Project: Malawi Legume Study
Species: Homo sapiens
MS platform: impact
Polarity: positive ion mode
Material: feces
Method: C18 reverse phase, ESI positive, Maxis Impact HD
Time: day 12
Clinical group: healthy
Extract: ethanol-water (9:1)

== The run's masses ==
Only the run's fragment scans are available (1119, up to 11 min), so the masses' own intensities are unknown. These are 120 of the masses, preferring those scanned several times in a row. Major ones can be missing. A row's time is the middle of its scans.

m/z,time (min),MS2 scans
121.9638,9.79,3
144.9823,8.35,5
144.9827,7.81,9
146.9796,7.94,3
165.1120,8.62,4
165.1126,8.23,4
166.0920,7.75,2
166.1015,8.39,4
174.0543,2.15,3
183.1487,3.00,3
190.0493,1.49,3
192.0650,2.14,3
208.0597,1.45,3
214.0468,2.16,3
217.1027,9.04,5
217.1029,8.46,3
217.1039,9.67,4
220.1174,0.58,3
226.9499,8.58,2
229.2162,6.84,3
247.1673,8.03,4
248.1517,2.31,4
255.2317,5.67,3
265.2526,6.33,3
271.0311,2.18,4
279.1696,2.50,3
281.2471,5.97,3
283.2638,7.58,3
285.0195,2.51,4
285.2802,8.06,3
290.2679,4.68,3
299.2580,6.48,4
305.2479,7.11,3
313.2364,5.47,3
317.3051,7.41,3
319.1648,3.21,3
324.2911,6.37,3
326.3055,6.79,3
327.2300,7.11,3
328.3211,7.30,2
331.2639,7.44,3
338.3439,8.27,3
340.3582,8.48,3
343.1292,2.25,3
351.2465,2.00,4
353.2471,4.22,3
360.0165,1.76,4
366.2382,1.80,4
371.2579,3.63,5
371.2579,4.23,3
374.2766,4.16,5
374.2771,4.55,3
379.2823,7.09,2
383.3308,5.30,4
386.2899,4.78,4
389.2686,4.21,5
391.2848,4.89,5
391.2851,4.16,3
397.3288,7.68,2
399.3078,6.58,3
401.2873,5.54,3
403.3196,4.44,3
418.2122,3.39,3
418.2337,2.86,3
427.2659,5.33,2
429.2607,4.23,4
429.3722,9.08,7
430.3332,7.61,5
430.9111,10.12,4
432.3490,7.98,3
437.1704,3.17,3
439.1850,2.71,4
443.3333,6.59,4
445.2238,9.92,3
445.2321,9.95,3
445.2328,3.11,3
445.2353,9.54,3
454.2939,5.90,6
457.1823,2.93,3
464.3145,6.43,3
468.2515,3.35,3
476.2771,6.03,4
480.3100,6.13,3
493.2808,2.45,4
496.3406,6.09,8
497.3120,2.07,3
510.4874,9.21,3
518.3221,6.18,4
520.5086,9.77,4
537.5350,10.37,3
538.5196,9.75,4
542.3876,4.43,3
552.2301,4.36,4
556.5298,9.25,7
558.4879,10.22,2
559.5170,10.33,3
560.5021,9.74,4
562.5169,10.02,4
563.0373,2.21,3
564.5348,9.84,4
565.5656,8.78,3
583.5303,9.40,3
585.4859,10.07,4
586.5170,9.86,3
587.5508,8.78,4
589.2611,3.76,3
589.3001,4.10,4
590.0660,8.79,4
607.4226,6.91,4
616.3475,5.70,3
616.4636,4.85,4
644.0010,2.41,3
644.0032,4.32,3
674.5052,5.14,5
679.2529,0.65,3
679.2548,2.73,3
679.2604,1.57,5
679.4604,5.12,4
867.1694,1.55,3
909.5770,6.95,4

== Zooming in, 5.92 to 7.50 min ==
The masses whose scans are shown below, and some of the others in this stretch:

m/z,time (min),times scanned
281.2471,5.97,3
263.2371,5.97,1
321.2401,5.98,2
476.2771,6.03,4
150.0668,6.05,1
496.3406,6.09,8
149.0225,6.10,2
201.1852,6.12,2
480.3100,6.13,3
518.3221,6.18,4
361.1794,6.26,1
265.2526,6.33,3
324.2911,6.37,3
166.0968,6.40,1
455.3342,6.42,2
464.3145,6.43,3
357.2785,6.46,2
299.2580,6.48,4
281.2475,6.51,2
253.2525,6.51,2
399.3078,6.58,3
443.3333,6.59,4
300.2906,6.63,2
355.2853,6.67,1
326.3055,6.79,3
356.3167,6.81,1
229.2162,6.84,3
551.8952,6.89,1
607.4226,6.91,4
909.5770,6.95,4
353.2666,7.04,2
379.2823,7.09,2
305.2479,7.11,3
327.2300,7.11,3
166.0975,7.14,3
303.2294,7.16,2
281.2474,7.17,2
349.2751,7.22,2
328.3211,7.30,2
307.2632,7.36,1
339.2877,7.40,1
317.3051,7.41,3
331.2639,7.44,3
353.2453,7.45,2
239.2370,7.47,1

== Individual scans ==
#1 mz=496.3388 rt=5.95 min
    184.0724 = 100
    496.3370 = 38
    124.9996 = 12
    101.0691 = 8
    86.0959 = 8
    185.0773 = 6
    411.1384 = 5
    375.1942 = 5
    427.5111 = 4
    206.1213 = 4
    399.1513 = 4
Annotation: The ion is C24H51NO7P+. (p = 1.00). Class: Glycerophospholipids.
Peak assignments: 86.0959 C5H12N+ | 124.9996 C2H6O4P+ | 184.0724 C5H15NO4P+ | 496.3370 precursor

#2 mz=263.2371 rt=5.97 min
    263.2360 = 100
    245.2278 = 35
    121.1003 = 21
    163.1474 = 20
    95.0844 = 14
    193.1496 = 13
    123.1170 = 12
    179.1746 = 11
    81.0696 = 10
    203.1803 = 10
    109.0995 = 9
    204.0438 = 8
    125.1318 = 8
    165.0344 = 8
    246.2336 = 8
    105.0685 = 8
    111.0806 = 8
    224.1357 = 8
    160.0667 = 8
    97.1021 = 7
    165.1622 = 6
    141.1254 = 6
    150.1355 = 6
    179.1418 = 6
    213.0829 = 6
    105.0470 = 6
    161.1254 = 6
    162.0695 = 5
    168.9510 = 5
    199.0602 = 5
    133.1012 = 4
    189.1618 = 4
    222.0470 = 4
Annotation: The ion is C18H31O+. (p = 0.99).
Peak assignments: 81.0696 C6H9+ | 95.0844 C7H11+ | 97.1021 C7H13+ | 111.0806 C7H11O+ | 121.1003 C9H13+ | 123.1170 C9H15+ | 125.1318 C9H17+ | 133.1012 C10H13+ | 163.1474 C12H19+ | 179.1418 C12H19O+ (loss of C6H12) | 203.1803 C15H23+ (loss of C3H8O) | 245.2278 C18H29+ (loss of H2O) | 263.2360 precursor

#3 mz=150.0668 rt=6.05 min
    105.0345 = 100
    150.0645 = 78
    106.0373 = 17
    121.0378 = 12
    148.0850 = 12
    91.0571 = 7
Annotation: Tentative composition C6H13O2S+. What was isolated is the M+1 isotope of that ion.

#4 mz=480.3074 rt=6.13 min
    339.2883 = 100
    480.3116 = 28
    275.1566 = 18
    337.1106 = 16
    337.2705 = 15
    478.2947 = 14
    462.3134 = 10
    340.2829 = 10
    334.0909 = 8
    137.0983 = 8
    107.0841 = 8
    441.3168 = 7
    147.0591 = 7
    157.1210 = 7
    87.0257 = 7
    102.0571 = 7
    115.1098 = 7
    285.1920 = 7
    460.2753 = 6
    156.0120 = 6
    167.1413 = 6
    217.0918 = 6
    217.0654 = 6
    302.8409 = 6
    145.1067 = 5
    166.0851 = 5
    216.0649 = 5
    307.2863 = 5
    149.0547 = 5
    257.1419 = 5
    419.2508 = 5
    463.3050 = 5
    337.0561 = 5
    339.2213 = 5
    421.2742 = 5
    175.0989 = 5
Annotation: lysophosphatidylethanolamine; LPE 18:1; C23H46NO7P; [M+H]+.
Peak assignments: 166.0851 C9H12NO2+ | 339.2883 C21H39O3+ | 340.2829 C20H38NO3+ | 421.2742 C21H42O6P+ (loss of C2H5NO) | 480.3116 precursor

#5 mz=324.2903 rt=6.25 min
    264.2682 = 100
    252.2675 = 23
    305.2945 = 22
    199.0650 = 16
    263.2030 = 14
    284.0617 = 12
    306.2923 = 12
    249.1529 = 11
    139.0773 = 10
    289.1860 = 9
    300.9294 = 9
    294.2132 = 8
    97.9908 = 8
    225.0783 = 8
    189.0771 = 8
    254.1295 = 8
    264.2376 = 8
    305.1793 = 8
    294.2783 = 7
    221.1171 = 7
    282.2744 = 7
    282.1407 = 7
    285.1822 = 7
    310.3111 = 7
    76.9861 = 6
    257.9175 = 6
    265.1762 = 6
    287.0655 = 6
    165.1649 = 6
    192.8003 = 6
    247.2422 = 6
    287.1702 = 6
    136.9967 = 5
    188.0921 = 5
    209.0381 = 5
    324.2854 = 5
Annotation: The ion is C20H38NO2+. (p = 0.97).
Peak assignments: 165.1649 C12H21+ | 247.2422 C18H31+ (loss of C2H7NO2) | 252.2675 C17H34N+ (loss of C3H4O2) | 264.2682 C18H34N+ (loss of C2H4O2) | 294.2783 C19H36NO+ (loss of CH2O)

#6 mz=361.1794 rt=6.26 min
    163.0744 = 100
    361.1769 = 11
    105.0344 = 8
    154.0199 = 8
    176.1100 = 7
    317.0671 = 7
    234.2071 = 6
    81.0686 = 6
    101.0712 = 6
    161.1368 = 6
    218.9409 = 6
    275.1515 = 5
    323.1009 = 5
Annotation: By mass alone: 101.0712 C4H9N2O+. Candidate ion formulas, none certain: C16H29N2O5S+ 0.09.

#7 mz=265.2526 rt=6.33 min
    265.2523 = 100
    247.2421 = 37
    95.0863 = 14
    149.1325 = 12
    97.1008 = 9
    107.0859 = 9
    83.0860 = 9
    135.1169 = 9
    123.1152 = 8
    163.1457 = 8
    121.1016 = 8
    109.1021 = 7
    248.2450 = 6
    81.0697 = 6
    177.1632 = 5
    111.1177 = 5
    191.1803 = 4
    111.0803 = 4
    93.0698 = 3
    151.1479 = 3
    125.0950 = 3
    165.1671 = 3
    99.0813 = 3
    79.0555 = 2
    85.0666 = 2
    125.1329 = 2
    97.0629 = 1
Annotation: The ion is C18H33O+. (p = 1.00). Class: Fatty Acyls.
Peak assignments: 79.0555 C6H7+ | 81.0697 C6H9+ | 83.0860 C6H11+ | 93.0698 C7H9+ | 95.0863 C7H11+ | 97.1008 C7H13+ | 99.0813 C6H11O+ | 107.0859 C8H11+ | 109.1021 C8H13+ | 111.0803 C7H11O+ | 111.1177 C8H15+ | 121.1016 C9H13+ | 125.0950 C8H13O+ | 125.1329 C9H17+ | 135.1169 C10H15+ | 149.1325 C11H17+ | 151.1479 C11H19+ | 177.1632 C13H21+ (loss of C5H12O) | 191.1803 C14H23+ (loss of C4H10O) | 247.2421 C18H31+ (loss of H2O) | 265.2523 precursor

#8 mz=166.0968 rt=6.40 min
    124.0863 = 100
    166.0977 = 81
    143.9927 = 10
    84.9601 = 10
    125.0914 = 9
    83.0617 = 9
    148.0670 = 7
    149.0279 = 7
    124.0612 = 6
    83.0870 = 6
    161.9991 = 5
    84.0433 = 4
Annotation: Ion C8H12N3O+, likely [M+H]+ of C8H11N3O; structure open. (p = 0.95).
Peak assignments: 83.0617 C4H7N2+ (loss of C4H5NO) | 84.0433 C4H6NO+ (loss of C4H6N2) | 124.0863 C6H10N3+ (loss of C2H2O) | 166.0977 precursor

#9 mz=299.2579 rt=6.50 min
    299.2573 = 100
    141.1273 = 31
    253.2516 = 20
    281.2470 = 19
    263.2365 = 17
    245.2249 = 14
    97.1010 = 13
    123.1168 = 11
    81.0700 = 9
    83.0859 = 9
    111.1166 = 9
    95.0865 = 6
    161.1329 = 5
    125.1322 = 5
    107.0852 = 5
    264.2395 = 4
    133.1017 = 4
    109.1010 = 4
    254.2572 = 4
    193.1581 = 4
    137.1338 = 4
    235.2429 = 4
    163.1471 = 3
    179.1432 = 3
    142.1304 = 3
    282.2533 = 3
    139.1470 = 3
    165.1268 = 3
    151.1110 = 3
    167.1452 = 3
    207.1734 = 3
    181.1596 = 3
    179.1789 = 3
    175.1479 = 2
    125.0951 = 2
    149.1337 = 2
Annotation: The ion is C18H35O3+. (p = 1.00). Class: Fatty Acyls.
Peak assignments: 81.0700 C6H9+ | 83.0859 C6H11+ | 95.0865 C7H11+ | 97.1010 C7H13+ | 107.0852 C8H11+ | 109.1010 C8H13+ | 111.1166 C8H15+ | 123.1168 C9H15+ | 125.0951 C8H13O+ | 125.1322 C9H17+ | 133.1017 C10H13+ | 137.1338 C10H17+ | 139.1470 C10H19+ | 141.1273 C9H17O+ | 149.1337 C11H17+ | 151.1110 C10H15O+ | 161.1329 C12H17+ | 163.1471 C12H19+ | 179.1789 C13H23+ | 181.1596 C12H21O+ | 235.2429 C17H31+ (loss of CH2O2 + H2O) | 245.2249 C18H29+ (loss of 3 H2O) | 253.2516 C17H33O+ (loss of CH2O2) | 263.2365 C18H31O+ (loss of 2 H2O) | 281.2470 C18H33O2+ (loss of H2O) | 299.2573 precursor

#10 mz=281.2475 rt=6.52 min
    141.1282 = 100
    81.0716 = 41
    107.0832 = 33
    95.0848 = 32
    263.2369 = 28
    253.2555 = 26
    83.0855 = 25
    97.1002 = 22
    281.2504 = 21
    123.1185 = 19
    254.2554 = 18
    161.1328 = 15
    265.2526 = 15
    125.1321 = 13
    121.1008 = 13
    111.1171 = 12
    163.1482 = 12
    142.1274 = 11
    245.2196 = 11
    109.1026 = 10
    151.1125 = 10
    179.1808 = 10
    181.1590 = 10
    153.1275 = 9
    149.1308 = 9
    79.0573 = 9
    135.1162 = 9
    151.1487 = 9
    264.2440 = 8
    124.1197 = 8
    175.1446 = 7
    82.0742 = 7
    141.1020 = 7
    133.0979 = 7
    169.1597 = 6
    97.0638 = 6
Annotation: The ion is C18H33O2+. (p = 1.00).
Peak assignments: 83.0855 C6H11+ | 95.0848 C7H11+ | 97.0638 C6H9O+ | 97.1002 C7H13+ | 111.1171 C8H15+ | 121.1008 C9H13+ | 125.1321 C9H17+ | 135.1162 C10H15+ | 141.1282 C9H17O+ | 151.1125 C10H15O+ | 151.1487 C11H19+ | 153.1275 C10H17O+ | 163.1482 C12H19+ | 169.1597 C11H21O+ | 179.1808 C13H23+ | 181.1590 C12H21O+ | 263.2369 C18H31O+ (loss of H2O) | 281.2504 precursor

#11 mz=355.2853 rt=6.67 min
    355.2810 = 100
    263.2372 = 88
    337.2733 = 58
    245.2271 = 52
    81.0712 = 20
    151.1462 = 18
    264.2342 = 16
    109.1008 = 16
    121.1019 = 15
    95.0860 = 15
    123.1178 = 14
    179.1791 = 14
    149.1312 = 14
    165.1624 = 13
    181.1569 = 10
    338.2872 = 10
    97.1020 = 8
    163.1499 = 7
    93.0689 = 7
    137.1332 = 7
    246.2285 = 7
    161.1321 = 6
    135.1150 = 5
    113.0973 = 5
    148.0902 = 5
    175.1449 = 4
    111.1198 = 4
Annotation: [M+H]+ of C21H38O4. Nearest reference: MG 18:2; the fit is partial. Double-bond position and branching are not determined. Belongs to monoacylglycerol.
Peak assignments: 81.0712 C6H9+ | 93.0689 C7H9+ | 95.0860 C7H11+ | 97.1020 C7H13+ | 109.1008 C8H13+ | 113.0973 C7H13O+ | 121.1019 C9H13+ | 123.1178 C9H15+ | 137.1332 C10H17+ | 161.1321 C12H17+ | 179.1791 C13H23+ | 245.2271 C18H29+ | 263.2372 C18H31O+ (loss of C3H8O3) | 337.2733 C21H37O3+ (loss of H2O) | 355.2810 precursor

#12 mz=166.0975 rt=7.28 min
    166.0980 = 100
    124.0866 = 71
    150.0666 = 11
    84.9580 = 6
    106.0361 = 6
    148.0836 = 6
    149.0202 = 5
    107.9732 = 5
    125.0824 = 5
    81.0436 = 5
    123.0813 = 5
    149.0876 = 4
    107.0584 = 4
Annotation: Ion C8H12N3O+, likely [M+H]+ of C8H11N3O; structure open. (p = 0.91).
Peak assignments: 81.0436 C4H5N2+ (loss of C4H7NO) | 124.0866 C6H10N3+ (loss of C2H2O) | 150.0666 C7H8N3O+ (loss of CH4) | 166.0980 precursor
Chance of each structure for C8H11N3O [M+H]+: 1-(1,2,3,5-tetrahydropyrrolo[2,3-b]pyrazin-4-yl)ethanone, CC(=O)N1CCNc2cc[nH]c21 (0.19) | CC(=O)Nc1ccc(C)c(N)n1 (in silico) (0.04) | CC(=O)Nc1nc(N)ccc1C (in silico) (0.03) | other (0.74)

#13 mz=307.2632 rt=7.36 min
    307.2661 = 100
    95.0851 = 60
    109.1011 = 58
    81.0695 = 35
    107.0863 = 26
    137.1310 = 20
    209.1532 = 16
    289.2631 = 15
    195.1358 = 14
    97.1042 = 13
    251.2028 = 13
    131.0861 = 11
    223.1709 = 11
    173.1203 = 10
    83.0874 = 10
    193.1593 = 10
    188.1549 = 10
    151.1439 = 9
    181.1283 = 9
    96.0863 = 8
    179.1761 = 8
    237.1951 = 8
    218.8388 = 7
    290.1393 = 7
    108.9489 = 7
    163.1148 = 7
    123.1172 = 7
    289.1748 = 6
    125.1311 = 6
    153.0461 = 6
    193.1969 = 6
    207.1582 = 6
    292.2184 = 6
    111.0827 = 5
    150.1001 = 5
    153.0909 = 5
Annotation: The ion is C20H35O2+. (p = 0.99).
Peak assignments: 81.0695 C6H9+ | 95.0851 C7H11+ | 107.0863 C8H11+ | 109.1011 C8H13+ | 123.1172 C9H15+ | 131.0861 C10H11+ | 153.0909 C9H13O2+ | 193.1593 C13H21O+ | 209.1532 C13H21O2+ (loss of C7H14) | 223.1709 C14H23O2+ (loss of C6H12) | 307.2661 precursor

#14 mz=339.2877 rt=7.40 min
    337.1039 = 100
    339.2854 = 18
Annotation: Tentative composition C21H39O3+. This scan alone may not settle the call. Some main peaks are unassigned, so the spectrum may be mixed.

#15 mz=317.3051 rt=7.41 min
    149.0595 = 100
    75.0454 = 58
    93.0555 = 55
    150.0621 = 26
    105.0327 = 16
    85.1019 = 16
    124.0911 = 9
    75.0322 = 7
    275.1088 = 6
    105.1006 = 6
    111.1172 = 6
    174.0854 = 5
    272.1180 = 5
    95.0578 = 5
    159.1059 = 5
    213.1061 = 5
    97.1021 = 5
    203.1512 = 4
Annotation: The ion is C19H41O3+.

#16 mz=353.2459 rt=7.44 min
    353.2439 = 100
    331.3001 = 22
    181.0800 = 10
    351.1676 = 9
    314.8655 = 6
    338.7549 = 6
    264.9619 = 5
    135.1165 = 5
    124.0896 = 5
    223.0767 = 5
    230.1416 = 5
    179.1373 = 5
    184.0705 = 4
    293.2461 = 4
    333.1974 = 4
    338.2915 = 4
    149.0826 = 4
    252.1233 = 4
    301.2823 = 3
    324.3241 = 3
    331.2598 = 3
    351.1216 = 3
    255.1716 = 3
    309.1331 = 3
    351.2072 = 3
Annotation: Tentative composition C22H34NaO2+. Another ion of the same compound would help confirm this.

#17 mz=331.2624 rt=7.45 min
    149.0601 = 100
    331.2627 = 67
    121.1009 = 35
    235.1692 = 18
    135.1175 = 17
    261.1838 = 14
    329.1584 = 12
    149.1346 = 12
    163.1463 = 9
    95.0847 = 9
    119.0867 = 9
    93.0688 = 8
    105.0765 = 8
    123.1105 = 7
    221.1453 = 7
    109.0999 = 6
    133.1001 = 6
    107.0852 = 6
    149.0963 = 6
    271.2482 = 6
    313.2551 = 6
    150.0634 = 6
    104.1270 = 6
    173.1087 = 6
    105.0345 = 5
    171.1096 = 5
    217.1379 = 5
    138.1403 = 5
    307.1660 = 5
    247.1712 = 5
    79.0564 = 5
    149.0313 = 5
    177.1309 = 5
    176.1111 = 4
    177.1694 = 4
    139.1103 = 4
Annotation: Tentative composition C22H35O2+. (p = 0.79).
Peak assignments: 93.0688 C7H9+ | 95.0847 C7H11+ | 105.0345 C7H5O+ | 107.0852 C8H11+ | 109.0999 C8H13+ | 119.0867 C9H11+ | 121.1009 C9H13+ | 133.1001 C10H13+ | 135.1175 C10H15+ | 149.0601 C9H9O2+ | 149.0963 C10H13O+ | 235.1692 C15H23O2+ (loss of C7H12) | 247.1712 C16H23O2+ (loss of C6H12) | 261.1838 C17H25O2+ (loss of C5H10) | 313.2551 C22H33O+ (loss of H2O) | 331.2627 precursor

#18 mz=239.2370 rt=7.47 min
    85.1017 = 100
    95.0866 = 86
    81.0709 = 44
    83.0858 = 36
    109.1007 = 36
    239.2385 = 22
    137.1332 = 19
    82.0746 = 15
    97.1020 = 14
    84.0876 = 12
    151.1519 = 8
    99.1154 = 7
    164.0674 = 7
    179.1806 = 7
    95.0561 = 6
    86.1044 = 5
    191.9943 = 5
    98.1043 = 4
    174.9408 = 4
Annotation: The ion is C16H31O+. (p = 1.00). Class: Fatty Acyls.
Peak assignments: 81.0709 C6H9+ | 83.0858 C6H11+ | 85.1017 C6H13+ | 95.0866 C7H11+ | 97.1020 C7H13+ | 109.1007 C8H13+ | 137.1332 C10H17+ | 179.1806 C13H23+ (loss of C3H8O) | 239.2385 precursor

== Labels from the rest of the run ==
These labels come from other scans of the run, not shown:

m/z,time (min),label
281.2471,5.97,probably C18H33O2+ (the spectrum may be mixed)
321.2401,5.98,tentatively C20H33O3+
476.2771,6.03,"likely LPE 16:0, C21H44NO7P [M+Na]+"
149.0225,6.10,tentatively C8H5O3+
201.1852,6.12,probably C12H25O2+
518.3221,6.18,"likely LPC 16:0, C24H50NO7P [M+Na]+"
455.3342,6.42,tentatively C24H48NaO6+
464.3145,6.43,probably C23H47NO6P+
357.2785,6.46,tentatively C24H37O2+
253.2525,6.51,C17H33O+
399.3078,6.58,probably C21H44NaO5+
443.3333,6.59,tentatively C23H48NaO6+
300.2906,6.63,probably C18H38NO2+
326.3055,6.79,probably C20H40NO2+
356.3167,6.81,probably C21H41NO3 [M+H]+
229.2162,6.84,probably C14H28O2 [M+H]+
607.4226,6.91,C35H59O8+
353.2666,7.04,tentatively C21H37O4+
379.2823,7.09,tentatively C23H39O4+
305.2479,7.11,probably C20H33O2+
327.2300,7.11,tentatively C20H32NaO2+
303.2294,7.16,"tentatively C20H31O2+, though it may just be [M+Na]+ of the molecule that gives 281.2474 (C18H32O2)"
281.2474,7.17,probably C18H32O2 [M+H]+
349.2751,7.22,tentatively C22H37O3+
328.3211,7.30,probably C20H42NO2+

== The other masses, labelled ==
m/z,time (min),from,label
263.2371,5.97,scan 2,C18H31O+
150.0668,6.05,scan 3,perhaps an isotope peak of C6H13O2S+
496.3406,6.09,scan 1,C24H51NO7P+
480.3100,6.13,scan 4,"LPE 18:1, C23H46NO7P [M+H]+"
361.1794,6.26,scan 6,unlabelled
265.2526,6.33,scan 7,C18H33O+
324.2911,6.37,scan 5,C20H38NO2+
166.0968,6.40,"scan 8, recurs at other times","probably C8H11N3O [M+H]+ (perhaps background, or a peak's tail)"
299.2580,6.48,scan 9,C18H35O3+
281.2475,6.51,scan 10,C18H33O2+
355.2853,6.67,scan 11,"tentatively MG 18:2 or an isomer, C21H38O4 [M+H]+"
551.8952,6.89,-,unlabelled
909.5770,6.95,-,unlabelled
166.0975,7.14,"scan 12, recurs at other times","probably C8H11N3O [M+H]+ (perhaps background, or a peak's tail)"
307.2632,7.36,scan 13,C20H35O2+
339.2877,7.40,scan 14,tentatively C21H39O3+ (the spectrum may be mixed)
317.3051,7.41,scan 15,probably C19H41O3+
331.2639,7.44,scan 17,tentatively C22H35O2+
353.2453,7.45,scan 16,tentatively C22H34NaO2+
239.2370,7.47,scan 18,C16H31O+